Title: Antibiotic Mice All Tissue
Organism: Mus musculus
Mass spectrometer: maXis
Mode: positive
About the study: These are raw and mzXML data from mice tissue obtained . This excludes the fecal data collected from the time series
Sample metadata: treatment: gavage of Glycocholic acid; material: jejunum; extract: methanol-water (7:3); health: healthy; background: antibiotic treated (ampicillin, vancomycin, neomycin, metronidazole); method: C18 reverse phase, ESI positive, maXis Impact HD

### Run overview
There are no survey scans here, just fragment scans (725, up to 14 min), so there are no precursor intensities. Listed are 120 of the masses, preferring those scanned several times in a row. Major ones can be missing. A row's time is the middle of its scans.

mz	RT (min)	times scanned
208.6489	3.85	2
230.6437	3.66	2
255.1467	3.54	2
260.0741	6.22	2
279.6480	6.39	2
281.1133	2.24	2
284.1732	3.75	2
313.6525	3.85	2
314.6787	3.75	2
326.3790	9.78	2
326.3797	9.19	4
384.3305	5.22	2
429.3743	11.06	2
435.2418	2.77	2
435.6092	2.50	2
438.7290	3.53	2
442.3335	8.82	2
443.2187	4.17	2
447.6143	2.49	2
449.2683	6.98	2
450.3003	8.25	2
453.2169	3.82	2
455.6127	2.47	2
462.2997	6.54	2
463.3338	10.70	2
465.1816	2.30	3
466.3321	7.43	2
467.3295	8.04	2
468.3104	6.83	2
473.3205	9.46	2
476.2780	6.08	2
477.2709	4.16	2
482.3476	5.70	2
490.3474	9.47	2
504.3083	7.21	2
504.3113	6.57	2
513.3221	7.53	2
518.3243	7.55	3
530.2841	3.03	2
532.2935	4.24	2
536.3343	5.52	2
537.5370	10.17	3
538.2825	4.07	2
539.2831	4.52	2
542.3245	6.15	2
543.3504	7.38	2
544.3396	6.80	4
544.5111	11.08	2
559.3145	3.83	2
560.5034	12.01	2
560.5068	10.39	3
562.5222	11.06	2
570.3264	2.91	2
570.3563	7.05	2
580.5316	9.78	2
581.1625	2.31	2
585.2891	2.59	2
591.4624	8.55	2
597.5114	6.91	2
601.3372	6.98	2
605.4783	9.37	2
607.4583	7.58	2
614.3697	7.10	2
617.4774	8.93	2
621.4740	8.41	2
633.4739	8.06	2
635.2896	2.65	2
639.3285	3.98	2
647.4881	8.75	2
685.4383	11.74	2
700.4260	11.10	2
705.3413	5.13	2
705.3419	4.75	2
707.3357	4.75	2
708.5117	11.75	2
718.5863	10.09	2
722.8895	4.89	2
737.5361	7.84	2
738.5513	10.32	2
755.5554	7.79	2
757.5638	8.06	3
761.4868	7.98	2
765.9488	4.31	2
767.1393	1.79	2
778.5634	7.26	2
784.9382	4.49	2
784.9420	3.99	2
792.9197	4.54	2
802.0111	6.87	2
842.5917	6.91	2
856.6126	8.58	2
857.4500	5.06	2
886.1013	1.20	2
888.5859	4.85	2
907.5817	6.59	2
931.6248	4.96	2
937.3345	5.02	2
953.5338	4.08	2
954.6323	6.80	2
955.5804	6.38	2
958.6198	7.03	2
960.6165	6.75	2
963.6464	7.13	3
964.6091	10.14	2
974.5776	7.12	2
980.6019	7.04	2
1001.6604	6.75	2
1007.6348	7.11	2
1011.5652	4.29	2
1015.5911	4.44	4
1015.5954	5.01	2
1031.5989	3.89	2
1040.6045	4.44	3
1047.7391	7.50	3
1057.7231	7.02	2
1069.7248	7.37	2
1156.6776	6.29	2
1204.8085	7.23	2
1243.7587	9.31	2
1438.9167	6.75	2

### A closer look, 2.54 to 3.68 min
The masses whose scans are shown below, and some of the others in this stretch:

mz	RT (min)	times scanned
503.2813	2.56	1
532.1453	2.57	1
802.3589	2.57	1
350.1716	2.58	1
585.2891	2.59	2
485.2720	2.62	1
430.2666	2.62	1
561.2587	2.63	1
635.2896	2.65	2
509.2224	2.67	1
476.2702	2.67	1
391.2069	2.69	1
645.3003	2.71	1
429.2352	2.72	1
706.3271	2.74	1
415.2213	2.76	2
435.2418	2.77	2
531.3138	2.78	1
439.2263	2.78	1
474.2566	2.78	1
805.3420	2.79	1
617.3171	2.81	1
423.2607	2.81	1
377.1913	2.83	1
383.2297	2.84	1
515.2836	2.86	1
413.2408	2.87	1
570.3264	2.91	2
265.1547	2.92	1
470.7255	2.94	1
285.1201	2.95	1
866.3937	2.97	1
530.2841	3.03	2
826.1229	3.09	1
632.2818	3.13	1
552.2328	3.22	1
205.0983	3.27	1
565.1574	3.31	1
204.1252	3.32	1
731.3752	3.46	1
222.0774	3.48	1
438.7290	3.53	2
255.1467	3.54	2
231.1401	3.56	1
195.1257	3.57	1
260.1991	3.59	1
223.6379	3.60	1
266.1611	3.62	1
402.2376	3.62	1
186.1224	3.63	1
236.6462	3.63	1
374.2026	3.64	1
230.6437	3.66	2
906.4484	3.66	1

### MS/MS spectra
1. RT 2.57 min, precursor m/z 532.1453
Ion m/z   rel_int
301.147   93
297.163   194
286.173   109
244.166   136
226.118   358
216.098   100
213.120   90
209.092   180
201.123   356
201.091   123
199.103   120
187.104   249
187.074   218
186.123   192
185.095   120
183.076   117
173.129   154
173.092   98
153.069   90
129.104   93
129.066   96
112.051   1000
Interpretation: Fragments with one fitting formula: 129.104 C6H13N2O+.

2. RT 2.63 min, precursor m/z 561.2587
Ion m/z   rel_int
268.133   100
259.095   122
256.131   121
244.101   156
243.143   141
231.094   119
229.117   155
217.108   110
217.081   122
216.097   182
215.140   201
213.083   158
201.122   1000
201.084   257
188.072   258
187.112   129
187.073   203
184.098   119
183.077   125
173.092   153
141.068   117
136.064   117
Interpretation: Formula only (level 4): C33H34F2N2O4, [M+H]+.
Peaks: 256.131 C16H18NO2+; 215.140 C10H19N2O3+; 201.122 C10H15F2N2+; 187.073 C7H11N2O4+; 173.092 C7H13N2O3+

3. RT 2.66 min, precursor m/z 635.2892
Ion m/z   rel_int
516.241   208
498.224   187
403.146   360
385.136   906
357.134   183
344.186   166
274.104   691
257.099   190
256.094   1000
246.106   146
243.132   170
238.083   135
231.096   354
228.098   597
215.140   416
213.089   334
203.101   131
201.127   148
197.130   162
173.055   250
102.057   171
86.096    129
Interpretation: Likely formula C25H42N6O13 ([M+H]+, ion C25H43N6O13+). Likely class: Polypeptides.
Peaks: 274.104 C10H16N3O6+; 256.094 C10H14N3O5+; 238.083 C10H12N3O4+; 228.098 C9H14N3O4+; 215.140 C10H19N2O3+; 201.127 C14H17O+; 197.130 C10H17N2O2+; 86.096 C5H12N+

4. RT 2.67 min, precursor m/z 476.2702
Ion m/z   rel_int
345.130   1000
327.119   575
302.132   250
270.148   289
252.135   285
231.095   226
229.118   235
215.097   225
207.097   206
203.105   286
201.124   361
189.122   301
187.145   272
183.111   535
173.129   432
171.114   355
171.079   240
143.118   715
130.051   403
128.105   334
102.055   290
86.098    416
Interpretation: Fragments with one fitting formula: 102.055 C4H8NO2+, 86.098 C5H12N+. Possible markers: 86.098 (leucine or isoleucine immonium).

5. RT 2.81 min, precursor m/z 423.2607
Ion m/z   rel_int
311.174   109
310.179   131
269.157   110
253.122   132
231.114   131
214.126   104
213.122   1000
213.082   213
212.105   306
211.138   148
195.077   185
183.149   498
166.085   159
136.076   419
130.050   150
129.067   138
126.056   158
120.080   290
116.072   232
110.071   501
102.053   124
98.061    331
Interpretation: Fragments with one fitting formula: 116.072 C5H10NO2+.

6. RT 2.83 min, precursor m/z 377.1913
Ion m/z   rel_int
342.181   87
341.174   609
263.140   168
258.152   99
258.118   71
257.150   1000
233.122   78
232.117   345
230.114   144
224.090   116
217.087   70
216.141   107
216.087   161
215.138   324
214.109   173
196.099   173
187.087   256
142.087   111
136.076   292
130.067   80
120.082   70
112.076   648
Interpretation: Likely formula C16H28N2O8 ([M+H]+, ion C16H29N2O8+). Likely class: Carboxylic acids and derivatives.
Peaks: 341.174 C16H25N2O6+ loss of 2 H2O; 263.140 C14H19N2O3+; 258.118 C8H20NO8+; 257.150 C12H21N2O4+; 232.117 C10H18NO5+; 217.087 C13H13O3+; 216.087 C9H14NO5+; 215.138 C10H19N2O3+; 214.109 C10H16NO4+; 196.099 C10H14NO3+; 187.087 C11H11N2O+; 142.087 C7H12NO2+; 136.076 C8H10NO+; 130.067 C9H8N+; 120.082 C8H10N+; 112.076 C6H10NO+
Candidates for C16H28N2O8 [M+H]+, with the chance of each: CC(C)C(NC(=O)C1CCCN1CC1(O)OC(CO)C(O)C1O)C(=O)O (in silico) 0.12; CC(C)C(NC(=O)C1CCCN1CC(=O)C(O)C(O)C(O)CO)C(=O)O (in silico) 0.07; other 0.81

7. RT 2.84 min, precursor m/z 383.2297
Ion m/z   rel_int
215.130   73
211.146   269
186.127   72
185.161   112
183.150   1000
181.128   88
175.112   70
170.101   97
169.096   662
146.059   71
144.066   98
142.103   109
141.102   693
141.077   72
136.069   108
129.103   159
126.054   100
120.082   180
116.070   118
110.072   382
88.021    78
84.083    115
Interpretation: Fragments with one fitting formula: 120.082 C8H10N+, 116.070 C5H10NO2+, 84.083 C5H10N+. Possible markers: 120.082 (phenylalanine immonium).

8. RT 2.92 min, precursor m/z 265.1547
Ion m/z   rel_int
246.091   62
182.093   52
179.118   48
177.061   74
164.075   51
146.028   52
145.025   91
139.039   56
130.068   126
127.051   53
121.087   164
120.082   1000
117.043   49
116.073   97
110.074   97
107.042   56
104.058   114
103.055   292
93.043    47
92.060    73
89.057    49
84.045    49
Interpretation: Likely formula C14H20N2O3 ([M+H]+, ion C14H21N2O3+). Likely class: Carboxylic acids and derivatives.
Peaks: 179.118 C10H15N2O+ loss of C4H6O2; 139.039 C7H7O3+; 127.051 C5H7N2O2+; 120.082 C8H10N+; 103.055 C8H7+; 84.045 C4H6NO+
Candidates for C14H20N2O3 [M+H]+, with the chance of each: Phenylalanylvaline, CC(C)C(NC(=O)C(N)Cc1ccccc1)C(=O)O 0.15; other 0.85

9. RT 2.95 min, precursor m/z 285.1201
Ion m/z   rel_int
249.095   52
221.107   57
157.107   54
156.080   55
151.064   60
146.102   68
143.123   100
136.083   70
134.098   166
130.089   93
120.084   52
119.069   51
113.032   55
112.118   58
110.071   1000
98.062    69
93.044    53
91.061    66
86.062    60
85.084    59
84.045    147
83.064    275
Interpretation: Tentative composition C11H17N4O5+. A better scan would help confirm this.
Peaks: 221.107 C10H13N4O2+ loss of CH2O2 + H2O; 157.107 C6H13N4O+; 134.098 C9H12N+; 110.071 C5H8N3+; 98.062 C5H8NO+; 93.044 C5H5N2+; 86.062 C4H8NO+; 84.045 C4H6NO+
Candidates for C11H16N4O5 [M+H]+, with the chance of each: Histidylglutamic acid, NC(Cc1c[nH]cn1)C(=O)NC(CCC(=O)O)C(=O)O 0.10; other 0.90

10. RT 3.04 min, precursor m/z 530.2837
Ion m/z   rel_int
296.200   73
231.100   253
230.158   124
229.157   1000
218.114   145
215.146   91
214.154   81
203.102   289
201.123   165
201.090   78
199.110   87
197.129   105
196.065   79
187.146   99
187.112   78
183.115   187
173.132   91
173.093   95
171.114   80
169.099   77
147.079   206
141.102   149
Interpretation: Likely formula C23H39N5O9 ([M+H]+, ion C23H40N5O9+). Likely class: Polypeptides.
Peaks: 231.100 C9H15N2O5+; 229.157 C11H21N2O3+; 218.114 C8H16N3O4+; 215.146 C15H19O+; 214.154 C10H20N3O2+; 201.123 C9H17N2O3+; 197.129 C10H17N2O2+; 187.146 C9H19N2O2+; 187.112 C13H15O+; 183.115 C9H15N2O2+; 173.132 C13H17+; 173.093 C7H13N2O3+; 171.114 C8H15N2O2+; 169.099 C8H13N2O2+; 147.079 C5H11N2O3+

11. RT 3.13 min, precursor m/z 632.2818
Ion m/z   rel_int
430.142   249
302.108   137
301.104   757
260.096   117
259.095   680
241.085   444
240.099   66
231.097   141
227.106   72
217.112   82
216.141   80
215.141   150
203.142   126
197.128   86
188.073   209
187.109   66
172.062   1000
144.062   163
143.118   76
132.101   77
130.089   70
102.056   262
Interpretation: Tentative composition C26H42N5O13+.
Peaks: 240.099 C10H14N3O4+; 231.097 C9H15N2O5+; 216.141 C14H18NO+; 197.128 C10H17N2O2+; 188.073 C11H10NO2+; 187.109 C8H15N2O3+; 143.118 C7H15N2O+; 130.089 C6H12NO2+; 102.056 C4H8NO2+
Candidates for C26H41N5O13 [M+H]+, with the chance of each: CC(=O)NC(CCC(=O)O)C(=O)NC(CCC(=O)O)C(=O)NC(CCC(=O)O)C(=O)NC(CC(C)C)C(=O)NC(C)C(=O)O (in silico) 0.08; CCC(C)C(NC(=O)C(CCC(=O)O)NC(=O)C(CCC(=O)O)NC(=O)C(CCC(=O)O)NC(C)=O)C(=O)NC(C)C(=O)O (in silico) 0.03; other 0.89

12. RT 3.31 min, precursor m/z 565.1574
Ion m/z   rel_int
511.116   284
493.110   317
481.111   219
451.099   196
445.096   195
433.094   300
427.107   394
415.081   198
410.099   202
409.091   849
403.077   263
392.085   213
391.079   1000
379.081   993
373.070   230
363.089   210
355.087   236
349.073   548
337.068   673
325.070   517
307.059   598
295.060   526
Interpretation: Composition C26H29O14+; not identified further.

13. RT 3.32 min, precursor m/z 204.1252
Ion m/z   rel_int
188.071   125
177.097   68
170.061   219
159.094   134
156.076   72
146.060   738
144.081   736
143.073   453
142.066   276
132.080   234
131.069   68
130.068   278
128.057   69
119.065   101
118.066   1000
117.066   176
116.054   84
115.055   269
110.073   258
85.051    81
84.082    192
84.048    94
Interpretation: Tentative composition C9H18NO4+. The call may need more than this one scan. Some main peaks are unassigned, so the spectrum may be mixed.

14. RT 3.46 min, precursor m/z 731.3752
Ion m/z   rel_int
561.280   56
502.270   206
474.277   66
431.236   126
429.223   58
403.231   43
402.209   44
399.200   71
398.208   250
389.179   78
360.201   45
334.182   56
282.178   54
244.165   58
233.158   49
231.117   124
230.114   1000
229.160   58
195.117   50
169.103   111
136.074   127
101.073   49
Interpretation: Tentative composition C34H51N8O10+.
Peaks: 282.178 C9H24N5O5+; 244.165 C11H22N3O3+; 229.160 C16H21O+; 195.117 C15H15+

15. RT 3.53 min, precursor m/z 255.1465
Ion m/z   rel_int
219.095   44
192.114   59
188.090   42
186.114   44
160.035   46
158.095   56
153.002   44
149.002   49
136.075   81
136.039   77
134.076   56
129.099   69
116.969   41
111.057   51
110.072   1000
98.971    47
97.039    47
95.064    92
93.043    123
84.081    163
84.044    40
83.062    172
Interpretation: Likely formula C11H18N4O3 ([M+H]+, ion C11H19N4O3+). Likely class: Carboxylic acids and derivatives.
Peaks: 192.114 C10H14N3O+ loss of CH5NO2; 186.114 C9H16NO3+ loss of C2H3N3; 136.075 C8H10NO+; 136.039 C7H6NO2+; 111.057 C5H7N2O+; 110.072 C5H8N3+; 97.039 C4H5N2O+; 84.081 C5H10N+; 84.044 C4H6NO+; 83.062 C4H7N2+
Candidates for C11H18N4O3 [M+H]+, with the chance of each: histidyl-dl-valine, CC(C)C(NC(=O)C(N)Cc1cnc[nH]1)C(=O)O 0.10; CC(C)(C)OC(=O)NC(Cc1cnc[nH]1)C(N)=O (in silico) 0.06; other 0.84

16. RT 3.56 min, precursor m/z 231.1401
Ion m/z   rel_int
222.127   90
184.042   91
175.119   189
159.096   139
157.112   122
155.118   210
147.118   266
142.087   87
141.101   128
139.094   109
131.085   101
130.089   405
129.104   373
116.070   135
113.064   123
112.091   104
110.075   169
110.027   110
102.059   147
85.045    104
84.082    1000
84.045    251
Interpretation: Fragments with one fitting formula: 84.082 C5H10N+. Possible markers: 84.082 (lysine or pipecolate immonium).

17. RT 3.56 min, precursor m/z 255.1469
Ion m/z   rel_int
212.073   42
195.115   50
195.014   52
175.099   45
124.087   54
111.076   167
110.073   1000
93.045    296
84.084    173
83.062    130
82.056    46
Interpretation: Likely formula C11H18N4O3 ([M+H]+, ion C11H19N4O3+). Likely class: Carboxylic acids and derivatives.
Peaks: 195.115 C10H15N2O2+ loss of CH4N2O; 175.099 C9H11N4+; 124.087 C6H10N3+; 110.073 C5H8N3+; 93.045 C5H5N2+; 83.062 C4H7N2+
Candidates for C11H18N4O3 [M+H]+, with the chance of each: histidyl-dl-valine, CC(C)C(NC(=O)C(N)Cc1cnc[nH]1)C(=O)O 0.07; CC(C)(C)OC(=O)NC(Cc1cnc[nH]1)C(N)=O (in silico) 0.03; other 0.90

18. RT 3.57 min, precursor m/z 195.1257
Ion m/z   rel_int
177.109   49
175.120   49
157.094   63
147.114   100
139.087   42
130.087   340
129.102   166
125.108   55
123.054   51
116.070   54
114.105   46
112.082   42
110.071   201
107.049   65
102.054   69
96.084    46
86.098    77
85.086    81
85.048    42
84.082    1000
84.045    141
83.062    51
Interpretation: Formula candidates: C9H15N4O+, score 0.13. Fragments with one fitting formula: 116.070 C5H10NO2+, 86.098 C5H12N+, 84.082 C5H10N+, 83.062 C4H7N2+. Possible markers: 84.082 (lysine or pipecolate immonium).

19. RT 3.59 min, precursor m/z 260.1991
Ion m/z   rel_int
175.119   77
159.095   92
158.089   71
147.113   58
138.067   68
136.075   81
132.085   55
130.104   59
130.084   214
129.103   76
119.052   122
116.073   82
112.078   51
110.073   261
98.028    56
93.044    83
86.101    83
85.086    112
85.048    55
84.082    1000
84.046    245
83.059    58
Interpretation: Tentative composition C12H26N3O3+. Likely class: Carboxylic acids and derivatives.
Peaks: 147.113 C6H15N2O2+; 138.067 C6H8N3O+; 136.075 C8H10NO+; 129.103 C6H13N2O+; 93.044 C5H5N2+; 84.082 C5H10N+; 84.046 C4H6NO+; 83.059 C4H7N2+

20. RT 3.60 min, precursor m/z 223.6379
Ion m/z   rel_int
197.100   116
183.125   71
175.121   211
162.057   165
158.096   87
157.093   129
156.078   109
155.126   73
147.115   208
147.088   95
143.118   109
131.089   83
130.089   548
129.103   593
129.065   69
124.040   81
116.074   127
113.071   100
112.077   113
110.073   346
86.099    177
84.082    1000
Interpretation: No annotation.

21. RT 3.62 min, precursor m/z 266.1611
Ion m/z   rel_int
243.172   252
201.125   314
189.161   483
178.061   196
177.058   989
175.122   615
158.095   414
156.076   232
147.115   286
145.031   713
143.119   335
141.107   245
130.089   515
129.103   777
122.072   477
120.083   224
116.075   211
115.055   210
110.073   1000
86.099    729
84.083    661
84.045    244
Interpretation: Precursor loses C6H12O6 to 86.099. Fragments with one fitting formula: 84.045 C4H6NO+. Possible markers: 84.045 (glutamate or glutamine fragment).

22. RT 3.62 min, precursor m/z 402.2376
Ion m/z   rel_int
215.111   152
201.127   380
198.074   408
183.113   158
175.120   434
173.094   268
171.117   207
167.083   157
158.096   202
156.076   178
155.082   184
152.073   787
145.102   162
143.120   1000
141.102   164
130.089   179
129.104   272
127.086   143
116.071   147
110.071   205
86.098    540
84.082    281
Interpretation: Fragments with one fitting formula: 143.120 C7H15N2O+, 130.089 C6H12NO2+, 116.071 C5H10NO2+, 86.098 C5H12N+, 84.082 C5H10N+. Possible markers: 86.098 (leucine or isoleucine immonium), 84.082 (lysine or pipecolate immonium).

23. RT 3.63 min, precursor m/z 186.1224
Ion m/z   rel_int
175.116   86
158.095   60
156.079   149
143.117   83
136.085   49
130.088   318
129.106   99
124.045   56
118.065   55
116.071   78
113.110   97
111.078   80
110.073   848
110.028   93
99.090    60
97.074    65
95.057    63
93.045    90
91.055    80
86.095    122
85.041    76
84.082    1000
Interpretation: Fragments with one fitting formula: 116.071 C5H10NO2+, 99.090 C5H11N2+, 86.095 C5H12N+.

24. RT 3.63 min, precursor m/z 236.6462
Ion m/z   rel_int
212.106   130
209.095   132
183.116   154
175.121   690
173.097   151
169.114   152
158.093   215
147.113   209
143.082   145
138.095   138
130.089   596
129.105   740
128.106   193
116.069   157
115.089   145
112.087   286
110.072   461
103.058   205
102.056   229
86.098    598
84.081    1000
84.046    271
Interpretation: No annotation.

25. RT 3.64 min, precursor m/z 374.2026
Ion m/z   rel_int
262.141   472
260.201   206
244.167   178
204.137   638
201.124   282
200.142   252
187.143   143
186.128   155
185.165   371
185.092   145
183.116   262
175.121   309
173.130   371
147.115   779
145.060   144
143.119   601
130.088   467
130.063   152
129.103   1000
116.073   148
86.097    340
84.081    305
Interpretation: Fragments with one fitting formula: 145.060 C5H9N2O3+, 116.073 C5H10NO2+, 86.097 C5H12N+, 84.081 C5H10N+. Possible markers: 86.097 (leucine or isoleucine immonium), 84.081 (lysine or pipecolate immonium).

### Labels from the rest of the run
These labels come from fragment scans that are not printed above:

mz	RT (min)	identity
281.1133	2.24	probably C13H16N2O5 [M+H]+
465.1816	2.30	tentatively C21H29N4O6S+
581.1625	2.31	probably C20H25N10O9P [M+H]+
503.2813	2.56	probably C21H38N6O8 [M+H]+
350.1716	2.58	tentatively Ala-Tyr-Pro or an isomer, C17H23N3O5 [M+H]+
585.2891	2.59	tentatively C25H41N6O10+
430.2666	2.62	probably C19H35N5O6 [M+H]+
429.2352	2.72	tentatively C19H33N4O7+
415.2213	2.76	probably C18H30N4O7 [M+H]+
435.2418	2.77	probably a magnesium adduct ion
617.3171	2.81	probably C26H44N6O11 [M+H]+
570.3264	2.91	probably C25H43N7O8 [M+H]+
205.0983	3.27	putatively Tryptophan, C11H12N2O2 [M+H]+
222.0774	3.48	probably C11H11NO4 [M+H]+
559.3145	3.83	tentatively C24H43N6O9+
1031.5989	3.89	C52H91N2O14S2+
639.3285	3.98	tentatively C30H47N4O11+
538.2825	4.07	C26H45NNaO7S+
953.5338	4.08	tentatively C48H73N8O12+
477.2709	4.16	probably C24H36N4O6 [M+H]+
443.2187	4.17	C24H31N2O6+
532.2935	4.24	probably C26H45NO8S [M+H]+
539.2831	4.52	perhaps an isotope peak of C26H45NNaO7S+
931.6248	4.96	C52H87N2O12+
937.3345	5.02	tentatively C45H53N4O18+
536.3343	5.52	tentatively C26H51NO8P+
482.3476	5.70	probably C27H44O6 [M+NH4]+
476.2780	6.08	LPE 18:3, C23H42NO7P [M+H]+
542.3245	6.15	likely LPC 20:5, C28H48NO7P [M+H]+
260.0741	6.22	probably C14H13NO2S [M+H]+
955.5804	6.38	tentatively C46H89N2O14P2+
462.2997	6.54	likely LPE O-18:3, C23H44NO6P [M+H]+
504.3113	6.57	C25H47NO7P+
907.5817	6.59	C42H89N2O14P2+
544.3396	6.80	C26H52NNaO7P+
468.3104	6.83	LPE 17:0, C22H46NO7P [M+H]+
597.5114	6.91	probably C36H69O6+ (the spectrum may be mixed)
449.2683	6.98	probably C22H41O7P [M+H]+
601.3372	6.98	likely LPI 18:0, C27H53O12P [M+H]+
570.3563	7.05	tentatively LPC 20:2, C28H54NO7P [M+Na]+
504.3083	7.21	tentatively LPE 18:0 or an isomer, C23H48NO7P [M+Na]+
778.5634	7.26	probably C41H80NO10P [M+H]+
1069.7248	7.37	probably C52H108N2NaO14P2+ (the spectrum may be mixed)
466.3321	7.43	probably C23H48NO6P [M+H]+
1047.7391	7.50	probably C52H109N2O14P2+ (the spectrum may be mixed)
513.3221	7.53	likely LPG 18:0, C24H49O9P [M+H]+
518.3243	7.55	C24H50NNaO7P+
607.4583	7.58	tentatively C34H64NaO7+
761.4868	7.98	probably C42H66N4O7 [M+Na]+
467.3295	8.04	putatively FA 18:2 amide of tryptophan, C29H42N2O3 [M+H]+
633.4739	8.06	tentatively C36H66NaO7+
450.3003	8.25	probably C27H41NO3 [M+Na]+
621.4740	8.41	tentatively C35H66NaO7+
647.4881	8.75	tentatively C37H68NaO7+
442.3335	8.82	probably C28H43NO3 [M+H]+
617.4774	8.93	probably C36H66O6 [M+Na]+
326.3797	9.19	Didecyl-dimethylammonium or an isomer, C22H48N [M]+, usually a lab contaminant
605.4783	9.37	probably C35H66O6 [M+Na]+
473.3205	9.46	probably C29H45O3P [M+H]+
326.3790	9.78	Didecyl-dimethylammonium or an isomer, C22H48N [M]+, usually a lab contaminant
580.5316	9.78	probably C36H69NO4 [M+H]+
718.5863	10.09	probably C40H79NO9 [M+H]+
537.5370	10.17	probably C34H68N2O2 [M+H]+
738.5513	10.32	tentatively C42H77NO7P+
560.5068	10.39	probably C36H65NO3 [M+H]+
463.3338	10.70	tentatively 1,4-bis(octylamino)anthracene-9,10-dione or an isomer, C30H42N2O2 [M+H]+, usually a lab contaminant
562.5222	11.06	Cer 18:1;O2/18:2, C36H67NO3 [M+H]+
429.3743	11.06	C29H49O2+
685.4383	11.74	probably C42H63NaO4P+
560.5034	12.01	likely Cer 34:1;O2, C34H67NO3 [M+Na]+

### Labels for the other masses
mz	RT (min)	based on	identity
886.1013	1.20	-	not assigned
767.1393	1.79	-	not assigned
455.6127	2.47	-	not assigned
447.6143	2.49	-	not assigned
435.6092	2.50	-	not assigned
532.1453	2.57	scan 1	not assigned
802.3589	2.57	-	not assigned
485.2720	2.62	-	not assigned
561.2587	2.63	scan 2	probably C33H34F2N2O4 [M+H]+
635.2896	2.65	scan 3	probably C25H42N6O13 [M+H]+
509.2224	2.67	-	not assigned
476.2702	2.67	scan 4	not assigned
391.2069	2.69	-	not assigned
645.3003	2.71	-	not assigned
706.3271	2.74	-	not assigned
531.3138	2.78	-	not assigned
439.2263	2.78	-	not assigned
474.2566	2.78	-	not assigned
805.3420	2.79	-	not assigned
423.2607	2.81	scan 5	not assigned
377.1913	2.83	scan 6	probably C16H28N2O8 [M+H]+
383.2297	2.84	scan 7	not assigned
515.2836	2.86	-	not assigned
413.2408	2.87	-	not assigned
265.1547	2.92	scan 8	probably C14H20N2O3 [M+H]+
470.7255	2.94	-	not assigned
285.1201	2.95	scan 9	tentatively C11H17N4O5+
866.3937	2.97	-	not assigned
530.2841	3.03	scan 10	probably C23H39N5O9 [M+H]+
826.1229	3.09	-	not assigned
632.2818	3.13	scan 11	tentatively C26H42N5O13+
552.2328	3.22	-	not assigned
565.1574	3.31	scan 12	probably C26H29O14+
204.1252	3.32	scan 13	tentatively C9H18NO4+ (the spectrum may be mixed)
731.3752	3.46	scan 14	tentatively C34H51N8O10+
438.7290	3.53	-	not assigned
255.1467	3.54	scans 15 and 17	probably C11H18N4O3 [M+H]+
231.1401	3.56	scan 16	not assigned
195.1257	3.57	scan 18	not assigned
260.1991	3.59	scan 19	tentatively C12H26N3O3+
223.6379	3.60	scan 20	not assigned
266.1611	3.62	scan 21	not assigned
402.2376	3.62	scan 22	not assigned
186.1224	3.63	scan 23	not assigned
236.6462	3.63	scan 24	not assigned
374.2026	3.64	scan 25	not assigned
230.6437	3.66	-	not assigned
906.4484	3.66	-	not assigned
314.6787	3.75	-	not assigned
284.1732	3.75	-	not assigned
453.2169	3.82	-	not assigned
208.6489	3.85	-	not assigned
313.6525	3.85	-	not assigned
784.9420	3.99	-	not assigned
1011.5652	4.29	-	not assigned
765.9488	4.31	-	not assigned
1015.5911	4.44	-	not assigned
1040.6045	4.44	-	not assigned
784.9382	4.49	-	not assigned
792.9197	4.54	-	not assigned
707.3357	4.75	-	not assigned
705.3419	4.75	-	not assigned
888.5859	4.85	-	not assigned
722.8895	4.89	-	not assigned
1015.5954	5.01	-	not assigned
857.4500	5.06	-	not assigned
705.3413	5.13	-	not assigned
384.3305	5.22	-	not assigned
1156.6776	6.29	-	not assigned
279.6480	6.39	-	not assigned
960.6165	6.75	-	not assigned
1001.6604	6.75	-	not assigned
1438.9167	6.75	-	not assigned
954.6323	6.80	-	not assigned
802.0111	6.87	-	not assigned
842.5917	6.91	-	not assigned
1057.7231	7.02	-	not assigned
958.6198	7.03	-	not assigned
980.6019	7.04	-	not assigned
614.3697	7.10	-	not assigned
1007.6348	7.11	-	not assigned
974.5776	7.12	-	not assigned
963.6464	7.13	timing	probably [2M+H]+ of the molecule that gives 504.3083 (tentatively LPE 18:0 or an isomer)
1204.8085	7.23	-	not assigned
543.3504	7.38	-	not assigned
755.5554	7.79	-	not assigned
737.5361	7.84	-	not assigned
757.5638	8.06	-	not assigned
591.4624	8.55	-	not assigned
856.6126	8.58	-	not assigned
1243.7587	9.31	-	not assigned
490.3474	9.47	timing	probably [M+NH4]+ of the molecule that gives 473.3205 (C29H45O3P)
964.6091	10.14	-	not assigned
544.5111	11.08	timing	probably [M+H-H2O]+ of the molecule that gives 562.5222 (Cer 18:1;O2/18:2)
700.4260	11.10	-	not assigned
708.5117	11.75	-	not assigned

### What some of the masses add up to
- At 7.21 min, 2 masses probably come from one molecule, tentatively LPE 18:0 or an isomer (C23H48NO7P): 504.3083 [M+Na]+ and 963.6464 [2M+H]+.
- At 9.46 min, 2 masses probably come from one molecule, C29H45O3P: 473.3205 [M+H]+ and 490.3474 [M+NH4]+.
- At 11.06 min, 2 masses probably come from one molecule, Cer 18:1;O2/18:2 (C36H67NO3): 562.5222 [M+H]+ and 544.5111 [M+H-H2O]+.